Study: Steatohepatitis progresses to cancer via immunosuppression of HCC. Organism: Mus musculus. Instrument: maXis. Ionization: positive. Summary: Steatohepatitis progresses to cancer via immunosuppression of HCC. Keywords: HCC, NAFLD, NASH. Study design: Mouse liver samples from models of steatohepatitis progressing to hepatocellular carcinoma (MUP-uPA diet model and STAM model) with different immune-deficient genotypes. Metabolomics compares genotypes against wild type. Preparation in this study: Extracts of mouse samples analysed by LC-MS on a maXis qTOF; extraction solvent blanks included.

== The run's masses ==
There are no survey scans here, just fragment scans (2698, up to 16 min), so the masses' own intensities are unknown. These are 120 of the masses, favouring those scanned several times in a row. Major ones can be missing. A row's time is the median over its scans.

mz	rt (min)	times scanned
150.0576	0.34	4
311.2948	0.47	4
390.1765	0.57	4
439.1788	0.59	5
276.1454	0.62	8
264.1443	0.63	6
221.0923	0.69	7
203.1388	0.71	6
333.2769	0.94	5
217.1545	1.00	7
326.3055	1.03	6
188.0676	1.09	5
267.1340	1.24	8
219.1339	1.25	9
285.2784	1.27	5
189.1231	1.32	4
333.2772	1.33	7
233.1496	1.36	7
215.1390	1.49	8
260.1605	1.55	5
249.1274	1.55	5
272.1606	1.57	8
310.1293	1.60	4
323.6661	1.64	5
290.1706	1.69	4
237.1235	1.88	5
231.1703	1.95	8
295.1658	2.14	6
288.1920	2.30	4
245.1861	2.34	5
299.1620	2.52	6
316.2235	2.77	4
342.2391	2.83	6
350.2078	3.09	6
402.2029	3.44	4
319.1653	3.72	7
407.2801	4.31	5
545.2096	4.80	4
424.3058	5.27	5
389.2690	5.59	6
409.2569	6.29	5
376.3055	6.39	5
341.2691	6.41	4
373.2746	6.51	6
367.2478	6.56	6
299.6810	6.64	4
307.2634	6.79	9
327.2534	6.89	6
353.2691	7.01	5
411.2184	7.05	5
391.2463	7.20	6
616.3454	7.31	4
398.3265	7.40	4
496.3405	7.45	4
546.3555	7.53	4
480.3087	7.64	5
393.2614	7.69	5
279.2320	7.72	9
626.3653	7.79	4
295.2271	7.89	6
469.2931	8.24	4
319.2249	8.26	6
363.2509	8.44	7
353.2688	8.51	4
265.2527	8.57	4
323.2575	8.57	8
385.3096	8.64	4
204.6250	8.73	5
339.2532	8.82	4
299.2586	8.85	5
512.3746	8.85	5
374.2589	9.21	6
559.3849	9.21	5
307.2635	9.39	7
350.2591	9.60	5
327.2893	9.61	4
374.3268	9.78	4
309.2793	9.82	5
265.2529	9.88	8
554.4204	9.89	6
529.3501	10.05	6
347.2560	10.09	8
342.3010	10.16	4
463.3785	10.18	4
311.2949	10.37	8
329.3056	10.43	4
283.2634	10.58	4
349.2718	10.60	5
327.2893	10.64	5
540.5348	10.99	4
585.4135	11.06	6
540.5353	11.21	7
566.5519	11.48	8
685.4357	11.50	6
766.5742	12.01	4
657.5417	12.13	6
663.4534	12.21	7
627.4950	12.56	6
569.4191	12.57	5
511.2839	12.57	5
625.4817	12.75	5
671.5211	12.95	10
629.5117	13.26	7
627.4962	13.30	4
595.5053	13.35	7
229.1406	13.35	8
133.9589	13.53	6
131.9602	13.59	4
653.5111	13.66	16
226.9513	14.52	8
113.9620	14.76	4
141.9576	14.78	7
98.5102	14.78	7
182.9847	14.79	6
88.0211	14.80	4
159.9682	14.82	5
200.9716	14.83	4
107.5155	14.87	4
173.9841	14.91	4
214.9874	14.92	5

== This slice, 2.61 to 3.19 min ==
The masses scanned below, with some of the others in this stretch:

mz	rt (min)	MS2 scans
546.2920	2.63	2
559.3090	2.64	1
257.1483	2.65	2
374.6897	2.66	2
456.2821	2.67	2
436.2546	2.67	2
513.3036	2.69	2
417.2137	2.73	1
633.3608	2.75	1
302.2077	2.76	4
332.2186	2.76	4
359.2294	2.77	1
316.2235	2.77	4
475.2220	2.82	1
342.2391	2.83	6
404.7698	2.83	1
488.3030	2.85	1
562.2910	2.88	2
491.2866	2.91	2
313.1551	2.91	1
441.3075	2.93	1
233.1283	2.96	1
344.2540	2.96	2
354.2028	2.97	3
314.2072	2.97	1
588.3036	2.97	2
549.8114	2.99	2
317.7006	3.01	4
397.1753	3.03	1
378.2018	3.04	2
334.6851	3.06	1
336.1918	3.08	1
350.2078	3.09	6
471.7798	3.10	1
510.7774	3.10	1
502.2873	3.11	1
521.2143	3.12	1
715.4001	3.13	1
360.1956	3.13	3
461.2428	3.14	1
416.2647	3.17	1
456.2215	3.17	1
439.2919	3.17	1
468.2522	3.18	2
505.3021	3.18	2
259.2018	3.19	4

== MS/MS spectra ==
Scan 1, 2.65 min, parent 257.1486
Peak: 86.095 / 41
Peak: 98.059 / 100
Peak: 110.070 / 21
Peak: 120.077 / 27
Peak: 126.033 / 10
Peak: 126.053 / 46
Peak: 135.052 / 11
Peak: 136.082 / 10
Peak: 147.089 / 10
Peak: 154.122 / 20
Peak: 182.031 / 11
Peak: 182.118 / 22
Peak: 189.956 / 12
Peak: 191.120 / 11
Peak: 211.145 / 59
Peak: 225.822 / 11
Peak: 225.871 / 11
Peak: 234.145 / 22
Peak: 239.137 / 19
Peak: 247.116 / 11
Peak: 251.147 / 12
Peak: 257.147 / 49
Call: The ion is C12H21N2O4+. This scan alone may not settle the call.

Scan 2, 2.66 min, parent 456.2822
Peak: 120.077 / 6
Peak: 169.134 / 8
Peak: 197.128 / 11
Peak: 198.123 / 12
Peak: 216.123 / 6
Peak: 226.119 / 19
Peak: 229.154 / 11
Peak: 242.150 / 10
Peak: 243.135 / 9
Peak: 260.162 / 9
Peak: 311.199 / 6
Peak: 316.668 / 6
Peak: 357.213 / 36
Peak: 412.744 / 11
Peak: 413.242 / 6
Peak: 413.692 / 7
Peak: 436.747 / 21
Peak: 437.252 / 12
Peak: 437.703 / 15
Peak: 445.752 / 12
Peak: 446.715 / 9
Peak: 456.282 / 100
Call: Tentative composition C21H38N5O6+.
Peak formulas, by exact mass: 456.282 C21H38N5O6+ (precursor); 357.213 C16H29N4O5+ loss of C5H9NO; 311.199 C19H25N3O+•; 243.135 C14H17N3O+•; 242.150 C11H20N3O3+; 229.154 C11H21N2O3+; 216.123 C11H14N5+; 198.123 C9H16N3O2+; 197.128 C10H17N2O2+; 120.077 C3H10N3O2+

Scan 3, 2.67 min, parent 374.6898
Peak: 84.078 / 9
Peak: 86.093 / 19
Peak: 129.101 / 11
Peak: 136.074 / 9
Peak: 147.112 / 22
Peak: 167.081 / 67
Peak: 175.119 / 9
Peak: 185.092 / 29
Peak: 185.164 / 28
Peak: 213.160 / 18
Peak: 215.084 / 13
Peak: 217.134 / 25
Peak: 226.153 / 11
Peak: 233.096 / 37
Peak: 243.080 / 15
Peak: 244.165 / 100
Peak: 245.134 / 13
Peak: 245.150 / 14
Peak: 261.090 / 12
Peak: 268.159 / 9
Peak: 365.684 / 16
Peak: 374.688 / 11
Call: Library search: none. No confident formula. Small ions: 167.081 C8H11N2O2+, 147.112 C6H15N2O2+.

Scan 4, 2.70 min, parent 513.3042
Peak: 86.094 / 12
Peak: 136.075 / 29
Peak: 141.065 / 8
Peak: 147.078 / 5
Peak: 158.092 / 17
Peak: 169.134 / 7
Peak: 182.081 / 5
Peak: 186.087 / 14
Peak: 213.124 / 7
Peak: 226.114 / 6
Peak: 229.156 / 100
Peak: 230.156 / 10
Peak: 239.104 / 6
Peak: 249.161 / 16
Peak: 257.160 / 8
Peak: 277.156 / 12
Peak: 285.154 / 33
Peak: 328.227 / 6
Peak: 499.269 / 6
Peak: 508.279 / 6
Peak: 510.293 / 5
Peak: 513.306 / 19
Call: Tentative composition C23H41N6O7+.
Peak formulas, by exact mass: 513.306 C23H41N6O7+ (precursor); 285.154 C12H21N4O4+; 277.156 C18H19N3+•; 257.160 C11H21N4O3+; 229.156 C14H19N3+•; 226.114 C5H16N5O5+; 186.087 C7H12N3O3+; 182.081 C9H12NO3+; 158.092 C6H12N3O2+; 141.065 C6H9N2O2+; 136.075 C8H10NO+

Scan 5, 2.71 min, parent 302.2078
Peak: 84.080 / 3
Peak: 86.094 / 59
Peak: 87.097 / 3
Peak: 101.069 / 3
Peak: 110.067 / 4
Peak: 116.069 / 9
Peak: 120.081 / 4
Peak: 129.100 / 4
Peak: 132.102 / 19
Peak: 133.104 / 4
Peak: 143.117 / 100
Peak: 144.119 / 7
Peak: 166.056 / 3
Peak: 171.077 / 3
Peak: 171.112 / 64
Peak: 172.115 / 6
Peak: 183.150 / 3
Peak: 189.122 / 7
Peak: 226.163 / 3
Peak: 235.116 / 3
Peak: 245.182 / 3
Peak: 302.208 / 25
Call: C14H28N3O4+; most likely C14H27N3O4 as [M+H]+. No structure assigned. This scan alone may not settle the call.
Chance of each structure for C14H27N3O4 [M+H]+: 6% Gly-Leu-Ile, CCC(C)C(NC(=O)C(CC(C)C)NC(=O)CN)C(=O)O; 5% Gly-Leu-Leu, CC(C)CC(NC(=O)C(CC(C)C)NC(=O)CN)C(=O)O; 4% CC(C)CC(N)C(=O)NCC(=O)NC(CC(C)C)C(=O)O; 4% Gly-Ile-Leu, CCC(C)C(NC(=O)CN)C(=O)NC(CC(C)C)C(=O)O; 4% Gly-Ile-Ile, CCC(C)C(NC(=O)C(NC(=O)CN)C(C)CC)C(=O)O; 77% other
Peak formulas, by exact mass: 302.208 C14H28N3O4+ (precursor); 171.112 C8H15N2O2+ loss of C6H13NO2; 143.117 C7H15N2O+ loss of C7H13NO3; 132.102 C6H14NO2+ loss of C8H14N2O2

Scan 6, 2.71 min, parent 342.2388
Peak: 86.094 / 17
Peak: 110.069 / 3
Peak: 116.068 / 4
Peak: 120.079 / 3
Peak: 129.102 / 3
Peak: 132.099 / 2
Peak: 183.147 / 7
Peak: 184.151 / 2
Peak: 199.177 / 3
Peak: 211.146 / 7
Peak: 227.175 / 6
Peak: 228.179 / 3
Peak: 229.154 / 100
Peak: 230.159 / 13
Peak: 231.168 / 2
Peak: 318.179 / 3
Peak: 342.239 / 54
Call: [M+H]+ of C17H31N3O4; a weak lead is diprotin A, CCC(C)C(N)C(=O)N1CCCC1C(=O)NC(C(=O)O)C(C)CC or something close to it. This scan alone may not settle the call.
Chance of each structure for C17H31N3O4 [M+H]+: 14% diprotin A, CCC(C)C(N)C(=O)N1CCCC1C(=O)NC(C(=O)O)C(C)CC; 86% other
Peak formulas, by exact mass: 342.239 C17H32N3O4+ (precursor); 229.154 C11H21N2O3+ loss of C6H11NO; 227.175 C12H23N2O2+ loss of C5H9NO2

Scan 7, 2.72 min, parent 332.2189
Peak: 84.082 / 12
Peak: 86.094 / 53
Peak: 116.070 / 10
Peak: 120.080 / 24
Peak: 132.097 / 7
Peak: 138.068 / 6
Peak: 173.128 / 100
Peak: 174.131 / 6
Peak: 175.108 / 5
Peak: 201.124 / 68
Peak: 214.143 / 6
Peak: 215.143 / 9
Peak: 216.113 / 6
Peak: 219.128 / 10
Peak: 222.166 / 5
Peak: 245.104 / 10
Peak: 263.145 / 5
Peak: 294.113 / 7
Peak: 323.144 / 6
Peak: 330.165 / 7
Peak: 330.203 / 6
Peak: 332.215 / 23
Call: C15H30N3O5+; most likely C15H29N3O5 as [M+H]+. No structure assigned. This scan alone may not settle the call.
Chance of each structure for C15H29N3O5 [M+H]+: 10% Ile-Ser-Ile, CCC(C)C(N)C(=O)NC(CO)C(=O)NC(C(=O)O)C(C)CC; 5% Leu-Ser-Leu, CC(C)CC(N)C(=O)NC(CO)C(=O)NC(CC(C)C)C(=O)O; 4% Ile-Ser-Leu, CCC(C)C(N)C(=O)NC(CO)C(=O)NC(CC(C)C)C(=O)O; 4% Leu-Ser-Ile, CCC(C)C(NC(=O)C(CO)NC(=O)C(N)CC(C)C)C(=O)O; 77% other
Peak formulas, by exact mass: 332.215 C15H30N3O5+ (precursor); 216.113 C12H14N3O+; 214.143 C11H20NO3+ loss of C4H10N2O2; 201.124 C9H17N2O3+ loss of C6H13NO2; 175.108 C7H15N2O3+ loss of C8H15NO2; 173.128 C8H17N2O2+ loss of C7H13NO3; 120.080 C8H10N+; 116.070 C5H10NO2+

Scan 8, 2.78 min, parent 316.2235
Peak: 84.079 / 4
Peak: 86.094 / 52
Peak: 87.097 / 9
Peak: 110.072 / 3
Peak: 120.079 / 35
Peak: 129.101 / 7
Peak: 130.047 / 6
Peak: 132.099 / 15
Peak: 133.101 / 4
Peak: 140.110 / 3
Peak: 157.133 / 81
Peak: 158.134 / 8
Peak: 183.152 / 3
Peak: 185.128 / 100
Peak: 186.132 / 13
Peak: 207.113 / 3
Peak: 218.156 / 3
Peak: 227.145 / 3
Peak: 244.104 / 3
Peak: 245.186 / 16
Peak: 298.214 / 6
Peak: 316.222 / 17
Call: Tentative composition C15H30N3O4+. This scan alone may not settle the call.
Chance of each structure for C15H29N3O4 [M+H]+: 11% Leu-Ala-Leu, CC(C)CC(N)C(=O)NC(C)C(=O)NC(CC(C)C)C(=O)O; 3% Ala-Ile-Ile, CCC(C)C(NC(=O)C(NC(=O)C(C)N)C(C)CC)C(=O)O; 3% Ile-Ala-Ile, CCC(C)C(N)C(=O)NC(C)C(=O)NC(C(=O)O)C(C)CC; 83% other
Peak formulas, by exact mass: 316.222 C15H30N3O4+ (precursor); 185.128 C9H17N2O2+ loss of C6H13NO2; 157.133 C8H17N2O+ loss of C7H13NO3; 129.101 C6H13N2O+ loss of C9H17NO3

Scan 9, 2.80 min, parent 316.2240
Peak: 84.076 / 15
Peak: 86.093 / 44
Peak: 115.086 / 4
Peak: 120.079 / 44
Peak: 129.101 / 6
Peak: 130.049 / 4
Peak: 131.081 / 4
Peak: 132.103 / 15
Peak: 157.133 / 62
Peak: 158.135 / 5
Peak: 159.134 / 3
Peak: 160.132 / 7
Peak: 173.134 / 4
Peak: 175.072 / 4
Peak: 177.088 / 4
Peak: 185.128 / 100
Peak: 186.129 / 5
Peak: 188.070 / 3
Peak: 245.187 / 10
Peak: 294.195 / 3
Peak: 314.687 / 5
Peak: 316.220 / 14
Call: Tentative composition C15H30N3O4+. This scan alone may not settle the call.
Chance of each structure for C15H29N3O4 [M+H]+: 11% Leu-Ala-Leu, CC(C)CC(N)C(=O)NC(C)C(=O)NC(CC(C)C)C(=O)O; 3% Ala-Ile-Ile, CCC(C)C(NC(=O)C(NC(=O)C(C)N)C(C)CC)C(=O)O; 3% Ile-Ala-Ile, CCC(C)C(N)C(=O)NC(C)C(=O)NC(C(=O)O)C(C)CC; 83% other
Peak formulas, by exact mass: 316.220 C15H30N3O4+ (precursor); 185.128 C9H17N2O2+ loss of C6H13NO2; 160.132 C8H18NO2+ loss of C7H12N2O2; 157.133 C8H17N2O+ loss of C7H13NO3; 129.101 C6H13N2O+ loss of C9H17NO3; 120.079 C8H10N+; 115.086 C5H11N2O+

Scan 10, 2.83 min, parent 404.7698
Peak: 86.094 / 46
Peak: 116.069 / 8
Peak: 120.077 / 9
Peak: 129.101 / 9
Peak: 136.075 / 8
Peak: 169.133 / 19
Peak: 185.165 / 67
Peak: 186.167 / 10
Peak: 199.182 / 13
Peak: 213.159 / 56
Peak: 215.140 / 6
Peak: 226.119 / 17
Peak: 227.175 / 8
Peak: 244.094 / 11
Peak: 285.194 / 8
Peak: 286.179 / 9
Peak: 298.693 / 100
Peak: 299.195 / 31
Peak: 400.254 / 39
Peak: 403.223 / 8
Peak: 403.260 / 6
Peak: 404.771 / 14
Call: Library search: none. No confident formula. Small ions: 116.069 C5H10NO2+.

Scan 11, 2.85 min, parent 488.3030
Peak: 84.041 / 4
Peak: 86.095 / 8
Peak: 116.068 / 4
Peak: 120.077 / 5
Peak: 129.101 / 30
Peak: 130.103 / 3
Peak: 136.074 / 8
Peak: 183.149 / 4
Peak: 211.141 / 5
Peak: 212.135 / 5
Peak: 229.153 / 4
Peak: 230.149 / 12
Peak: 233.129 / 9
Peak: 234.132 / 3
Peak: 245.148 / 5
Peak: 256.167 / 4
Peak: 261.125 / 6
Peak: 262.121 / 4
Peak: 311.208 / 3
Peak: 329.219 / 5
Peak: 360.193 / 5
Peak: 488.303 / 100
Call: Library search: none. No confident formula.

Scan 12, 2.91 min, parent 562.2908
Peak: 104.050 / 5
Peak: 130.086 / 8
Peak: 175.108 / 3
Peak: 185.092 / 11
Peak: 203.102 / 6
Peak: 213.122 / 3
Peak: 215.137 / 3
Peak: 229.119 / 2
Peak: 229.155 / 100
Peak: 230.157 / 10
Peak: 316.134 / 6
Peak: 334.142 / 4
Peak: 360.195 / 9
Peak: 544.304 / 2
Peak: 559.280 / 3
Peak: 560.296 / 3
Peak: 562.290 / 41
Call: C24H44N5O8S+; most likely C24H43N5O8S as [M+H]+. No structure assigned.
Peak formulas, by exact mass: 562.290 C24H44N5O8S+ (precursor); 360.195 C16H30N3O4S+; 334.142 C13H24N3O5S+; 229.155 C11H21N2O3+; 203.102 C8H15N2O4+; 185.092 C8H13N2O3+; 130.086 C6H12NO2+

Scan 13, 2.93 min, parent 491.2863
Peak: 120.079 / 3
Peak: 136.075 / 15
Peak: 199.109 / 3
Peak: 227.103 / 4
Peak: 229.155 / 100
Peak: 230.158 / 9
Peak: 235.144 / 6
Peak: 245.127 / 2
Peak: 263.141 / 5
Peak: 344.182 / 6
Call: C25H39N4O6+; most likely C25H38N4O6 as [M+H]+. No structure assigned. Class: Carboxylic acids and derivatives.
Chance of each structure for C25H38N4O6 [M+H]+: 46% tyrosyl-l-valyl-l-prolyl-l-leucine, CC(C)CC(NC(=O)C1CCCN1C(=O)C(NC(=O)C(N)Cc1ccc(O)cc1)C(C)C)C(=O)O; 9% CCC(C)C(NC(=O)C1CCCN1C(=O)C(NC(=O)C(N)Cc1ccc(O)cc1)C(C)C)C(=O)O (in silico); 45% other
Peak formulas, by exact mass: 344.182 C15H26N3O6+ loss of C10H13N; 263.141 C19H19O+; 235.144 C13H19N2O2+; 229.155 C11H21N2O3+; 136.075 C8H10NO+

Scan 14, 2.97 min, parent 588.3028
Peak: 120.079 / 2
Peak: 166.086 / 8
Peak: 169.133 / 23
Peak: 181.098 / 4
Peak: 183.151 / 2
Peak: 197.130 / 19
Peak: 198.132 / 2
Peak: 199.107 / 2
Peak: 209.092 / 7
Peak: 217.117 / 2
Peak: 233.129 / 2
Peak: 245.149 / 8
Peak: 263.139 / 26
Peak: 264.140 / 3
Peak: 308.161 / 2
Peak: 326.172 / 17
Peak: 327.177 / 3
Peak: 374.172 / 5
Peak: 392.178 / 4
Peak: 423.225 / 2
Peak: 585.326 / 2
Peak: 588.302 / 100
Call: [M+H]+ of C29H41N5O8; probably CC(C)C(NC(=O)C1CCCN1)C(=O)NC(CCC(=O)O)C(=O)N1CCCC1C(=O)NC(Cc1ccccc1)C(=O)O or a near isomer. Class: Polypeptides.
Peak formulas, by exact mass: 588.302 C29H42N5O8+ (precursor); 392.178 C19H26N3O6+ loss of C10H16N2O2; 374.172 C21H26O6+•; 263.139 C14H19N2O3+; 245.149 C11H21N2O4+; 217.117 C9H17N2O4+; 209.092 C10H13N2O3+; 199.107 C9H15N2O3+; 169.133 C9H17N2O+; 166.086 C9H12NO2+; 120.079 C8H10N+

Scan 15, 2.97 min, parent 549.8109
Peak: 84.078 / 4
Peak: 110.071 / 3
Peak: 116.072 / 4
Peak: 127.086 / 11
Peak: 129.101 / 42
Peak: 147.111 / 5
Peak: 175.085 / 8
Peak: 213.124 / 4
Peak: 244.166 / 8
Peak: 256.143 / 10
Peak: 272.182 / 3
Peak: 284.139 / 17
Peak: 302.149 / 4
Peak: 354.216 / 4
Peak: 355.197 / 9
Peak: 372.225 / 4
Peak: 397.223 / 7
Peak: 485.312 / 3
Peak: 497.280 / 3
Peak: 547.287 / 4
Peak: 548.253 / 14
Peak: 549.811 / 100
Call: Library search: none. No confident formula. Small ions: 110.071 C5H8N3+.

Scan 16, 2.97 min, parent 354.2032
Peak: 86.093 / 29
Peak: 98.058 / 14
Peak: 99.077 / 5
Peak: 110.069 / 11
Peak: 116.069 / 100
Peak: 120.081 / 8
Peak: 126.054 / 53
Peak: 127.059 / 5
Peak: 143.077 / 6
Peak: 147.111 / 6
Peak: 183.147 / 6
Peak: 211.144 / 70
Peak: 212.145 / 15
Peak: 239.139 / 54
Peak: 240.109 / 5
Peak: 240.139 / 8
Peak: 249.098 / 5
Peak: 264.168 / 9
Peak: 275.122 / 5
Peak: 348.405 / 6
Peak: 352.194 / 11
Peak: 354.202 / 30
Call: Tentative composition C17H28N3O5+. This scan alone may not settle the call.

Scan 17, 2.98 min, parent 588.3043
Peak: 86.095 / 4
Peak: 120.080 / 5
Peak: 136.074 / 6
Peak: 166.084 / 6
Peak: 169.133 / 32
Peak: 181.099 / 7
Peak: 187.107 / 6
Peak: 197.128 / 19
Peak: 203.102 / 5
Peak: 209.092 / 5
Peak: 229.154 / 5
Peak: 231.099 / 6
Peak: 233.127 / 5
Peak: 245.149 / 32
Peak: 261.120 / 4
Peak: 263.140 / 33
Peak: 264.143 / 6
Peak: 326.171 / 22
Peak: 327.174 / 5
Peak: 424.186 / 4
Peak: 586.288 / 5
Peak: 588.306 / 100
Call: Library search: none. No confident formula. Small ions: 169.133 C9H17N2O+, 120.080 C8H10N+. Commonly read as 120.080 (phenylalanine immonium), though other structures fit.

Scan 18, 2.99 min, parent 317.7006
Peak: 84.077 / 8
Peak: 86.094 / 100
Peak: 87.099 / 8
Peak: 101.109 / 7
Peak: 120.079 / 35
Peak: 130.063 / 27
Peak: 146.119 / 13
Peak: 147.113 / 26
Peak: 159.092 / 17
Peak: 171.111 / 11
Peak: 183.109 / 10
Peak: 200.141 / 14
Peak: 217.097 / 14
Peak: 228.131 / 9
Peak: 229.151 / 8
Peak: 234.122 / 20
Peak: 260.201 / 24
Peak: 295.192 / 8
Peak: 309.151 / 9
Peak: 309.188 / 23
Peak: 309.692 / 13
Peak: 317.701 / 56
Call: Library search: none. No confident formula.

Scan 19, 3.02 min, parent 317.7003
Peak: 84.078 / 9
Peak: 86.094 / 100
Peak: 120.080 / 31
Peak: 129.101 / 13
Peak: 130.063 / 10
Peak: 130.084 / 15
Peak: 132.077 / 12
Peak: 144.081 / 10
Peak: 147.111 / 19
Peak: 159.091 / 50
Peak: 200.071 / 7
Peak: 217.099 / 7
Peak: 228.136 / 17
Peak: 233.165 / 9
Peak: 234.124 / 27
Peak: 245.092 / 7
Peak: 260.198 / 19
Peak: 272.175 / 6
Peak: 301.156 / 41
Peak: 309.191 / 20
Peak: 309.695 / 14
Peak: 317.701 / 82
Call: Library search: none. No confident formula.

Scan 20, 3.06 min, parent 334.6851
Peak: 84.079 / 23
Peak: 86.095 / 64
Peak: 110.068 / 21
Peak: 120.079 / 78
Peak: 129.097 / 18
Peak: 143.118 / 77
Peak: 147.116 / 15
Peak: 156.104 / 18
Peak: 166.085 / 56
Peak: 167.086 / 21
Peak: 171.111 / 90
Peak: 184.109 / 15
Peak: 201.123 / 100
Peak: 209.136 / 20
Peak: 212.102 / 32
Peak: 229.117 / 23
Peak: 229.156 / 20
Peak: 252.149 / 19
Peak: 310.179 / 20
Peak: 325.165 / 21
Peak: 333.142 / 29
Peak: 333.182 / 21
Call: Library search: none. No confident formula.

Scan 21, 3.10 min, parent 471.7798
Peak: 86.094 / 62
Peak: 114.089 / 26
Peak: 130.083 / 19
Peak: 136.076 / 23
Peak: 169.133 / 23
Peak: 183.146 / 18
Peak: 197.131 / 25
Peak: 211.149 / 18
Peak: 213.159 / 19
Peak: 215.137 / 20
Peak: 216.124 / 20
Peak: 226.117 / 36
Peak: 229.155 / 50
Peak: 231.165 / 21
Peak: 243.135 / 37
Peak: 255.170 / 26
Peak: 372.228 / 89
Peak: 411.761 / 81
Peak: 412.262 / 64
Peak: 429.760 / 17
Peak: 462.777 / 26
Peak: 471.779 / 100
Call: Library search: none. No confident formula. Small ions: 169.133 C9H17N2O+, 136.076 C8H10NO+. Commonly read as 136.076 (tyrosine immonium), though other structures fit.

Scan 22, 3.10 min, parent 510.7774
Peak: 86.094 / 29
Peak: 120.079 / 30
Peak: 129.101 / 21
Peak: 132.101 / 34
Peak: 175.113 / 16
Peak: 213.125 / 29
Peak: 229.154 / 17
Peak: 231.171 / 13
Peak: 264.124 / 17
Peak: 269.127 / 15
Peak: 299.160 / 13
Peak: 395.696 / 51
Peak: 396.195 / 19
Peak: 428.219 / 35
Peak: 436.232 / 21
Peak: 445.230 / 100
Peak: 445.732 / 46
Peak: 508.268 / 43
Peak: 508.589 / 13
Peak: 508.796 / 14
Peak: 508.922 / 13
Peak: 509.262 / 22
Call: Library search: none. No confident formula. Small ions: 132.101 C6H14NO2+.

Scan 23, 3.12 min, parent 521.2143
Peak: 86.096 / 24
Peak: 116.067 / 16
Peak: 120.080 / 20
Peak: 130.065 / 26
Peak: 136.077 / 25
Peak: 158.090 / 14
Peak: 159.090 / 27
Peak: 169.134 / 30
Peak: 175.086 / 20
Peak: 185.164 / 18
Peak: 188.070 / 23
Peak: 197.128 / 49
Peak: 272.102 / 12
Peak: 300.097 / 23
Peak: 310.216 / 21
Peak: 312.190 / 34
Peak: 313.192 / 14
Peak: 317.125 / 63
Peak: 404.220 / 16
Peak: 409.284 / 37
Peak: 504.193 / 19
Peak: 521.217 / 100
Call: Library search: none. Tentative formulas, best first: C26H37N2O5S2+ 0.15. Small ions: 169.134 C9H17N2O+, 159.090 C10H11N2+, 130.065 C9H8N+, 120.080 C8H10N+, 86.096 C5H12N+. Commonly read as 159.090 (tryptophan immonium), 130.065 (indole methylene), 120.080 (phenylalanine immonium), though other structures fit.

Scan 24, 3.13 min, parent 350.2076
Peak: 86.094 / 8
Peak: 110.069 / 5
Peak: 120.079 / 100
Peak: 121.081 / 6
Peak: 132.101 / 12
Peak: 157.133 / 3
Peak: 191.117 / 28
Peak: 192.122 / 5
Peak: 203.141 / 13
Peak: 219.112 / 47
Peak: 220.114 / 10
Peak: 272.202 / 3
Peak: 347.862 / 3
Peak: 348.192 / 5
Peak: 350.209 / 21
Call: The ion is C18H28N3O4+. This scan alone may not settle the call.

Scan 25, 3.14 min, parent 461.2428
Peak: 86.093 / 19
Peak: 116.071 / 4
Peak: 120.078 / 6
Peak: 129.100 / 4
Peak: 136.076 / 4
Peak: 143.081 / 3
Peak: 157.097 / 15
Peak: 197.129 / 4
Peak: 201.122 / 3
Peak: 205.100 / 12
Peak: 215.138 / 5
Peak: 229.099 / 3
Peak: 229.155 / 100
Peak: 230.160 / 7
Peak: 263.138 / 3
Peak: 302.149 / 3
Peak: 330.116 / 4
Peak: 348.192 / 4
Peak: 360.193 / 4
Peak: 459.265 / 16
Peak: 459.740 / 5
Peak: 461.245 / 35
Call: C20H37N4O6S+; most likely C20H36N4O6S as [M+H]+. No structure assigned. Class: Carboxylic acids and derivatives.
Chance of each structure for C20H36N4O6S [M+H]+: 8% CCC(C)C(NC(=O)C1CCCN1C(=O)C(CCSC)NC(=O)C(N)C(C)O)C(=O)O (in silico); 3% CSCCC(NC(=O)C(N)C(C)O)C(=O)N1CCCC1C(=O)NC(CC(C)C)C(=O)O (in silico); 89% other
Peak formulas, by exact mass: 461.245 C20H37N4O6S+ (precursor); 229.155 C11H21N2O3+; 215.138 C10H19N2O3+; 157.097 C7H13N2O2+; 136.076 C8H10NO+; 116.071 C5H10NO2+

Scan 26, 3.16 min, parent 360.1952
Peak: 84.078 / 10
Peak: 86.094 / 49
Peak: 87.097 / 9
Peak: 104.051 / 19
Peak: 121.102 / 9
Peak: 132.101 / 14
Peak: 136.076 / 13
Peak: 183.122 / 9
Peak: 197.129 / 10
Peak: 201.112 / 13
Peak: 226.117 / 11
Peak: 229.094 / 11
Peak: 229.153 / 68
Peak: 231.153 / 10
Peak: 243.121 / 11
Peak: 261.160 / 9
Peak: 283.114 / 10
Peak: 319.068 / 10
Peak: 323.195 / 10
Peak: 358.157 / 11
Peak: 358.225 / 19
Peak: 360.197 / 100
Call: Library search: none. No confident formula. Losses from the precursor: C5H7NO3 to 231.153.

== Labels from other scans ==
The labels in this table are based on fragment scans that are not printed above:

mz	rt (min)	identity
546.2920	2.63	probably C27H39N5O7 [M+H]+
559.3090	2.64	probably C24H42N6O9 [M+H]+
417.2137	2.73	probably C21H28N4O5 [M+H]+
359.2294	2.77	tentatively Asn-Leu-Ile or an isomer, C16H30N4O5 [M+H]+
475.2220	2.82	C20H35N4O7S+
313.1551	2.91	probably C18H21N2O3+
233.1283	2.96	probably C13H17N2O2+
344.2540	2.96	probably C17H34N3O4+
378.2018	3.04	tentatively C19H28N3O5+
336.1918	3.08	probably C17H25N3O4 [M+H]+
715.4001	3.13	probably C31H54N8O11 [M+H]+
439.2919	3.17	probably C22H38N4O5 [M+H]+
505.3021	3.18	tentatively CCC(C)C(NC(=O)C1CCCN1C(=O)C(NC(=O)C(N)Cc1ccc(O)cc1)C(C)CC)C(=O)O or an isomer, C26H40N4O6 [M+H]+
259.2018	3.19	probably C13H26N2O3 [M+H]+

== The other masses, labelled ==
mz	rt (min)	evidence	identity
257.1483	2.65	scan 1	probably C12H21N2O4+
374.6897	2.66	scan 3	no label
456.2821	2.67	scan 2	tentatively C21H38N5O6+
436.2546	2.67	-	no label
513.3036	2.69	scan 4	tentatively C23H41N6O7+
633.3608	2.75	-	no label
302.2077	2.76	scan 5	probably C14H27N3O4 [M+H]+
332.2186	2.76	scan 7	probably C15H29N3O5 [M+H]+
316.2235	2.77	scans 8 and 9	tentatively C15H30N3O4+
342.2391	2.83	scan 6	tentatively diprotin A or an isomer, C17H31N3O4 [M+H]+
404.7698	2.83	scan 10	no label
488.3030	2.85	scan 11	no label
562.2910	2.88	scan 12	probably C24H43N5O8S [M+H]+
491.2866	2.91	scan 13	probably C25H38N4O6 [M+H]+
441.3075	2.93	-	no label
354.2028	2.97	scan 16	tentatively C17H28N3O5+
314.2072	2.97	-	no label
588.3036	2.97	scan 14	likely CC(C)C(NC(=O)C1CCCN1)C(=O)NC(CCC(=O)O)C(=O)N1CCCC1C(=O)NC(Cc1ccccc1)C(=O)O or an isomer, C29H41N5O8 [M+H]+
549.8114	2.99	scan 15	no label
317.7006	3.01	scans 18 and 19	no label
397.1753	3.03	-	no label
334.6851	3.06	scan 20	no label
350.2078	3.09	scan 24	probably C18H28N3O4+
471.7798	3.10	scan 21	no label
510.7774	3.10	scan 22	no label
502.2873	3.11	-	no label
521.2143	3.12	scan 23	no label
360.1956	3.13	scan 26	no label
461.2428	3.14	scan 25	probably C20H36N4O6S [M+H]+
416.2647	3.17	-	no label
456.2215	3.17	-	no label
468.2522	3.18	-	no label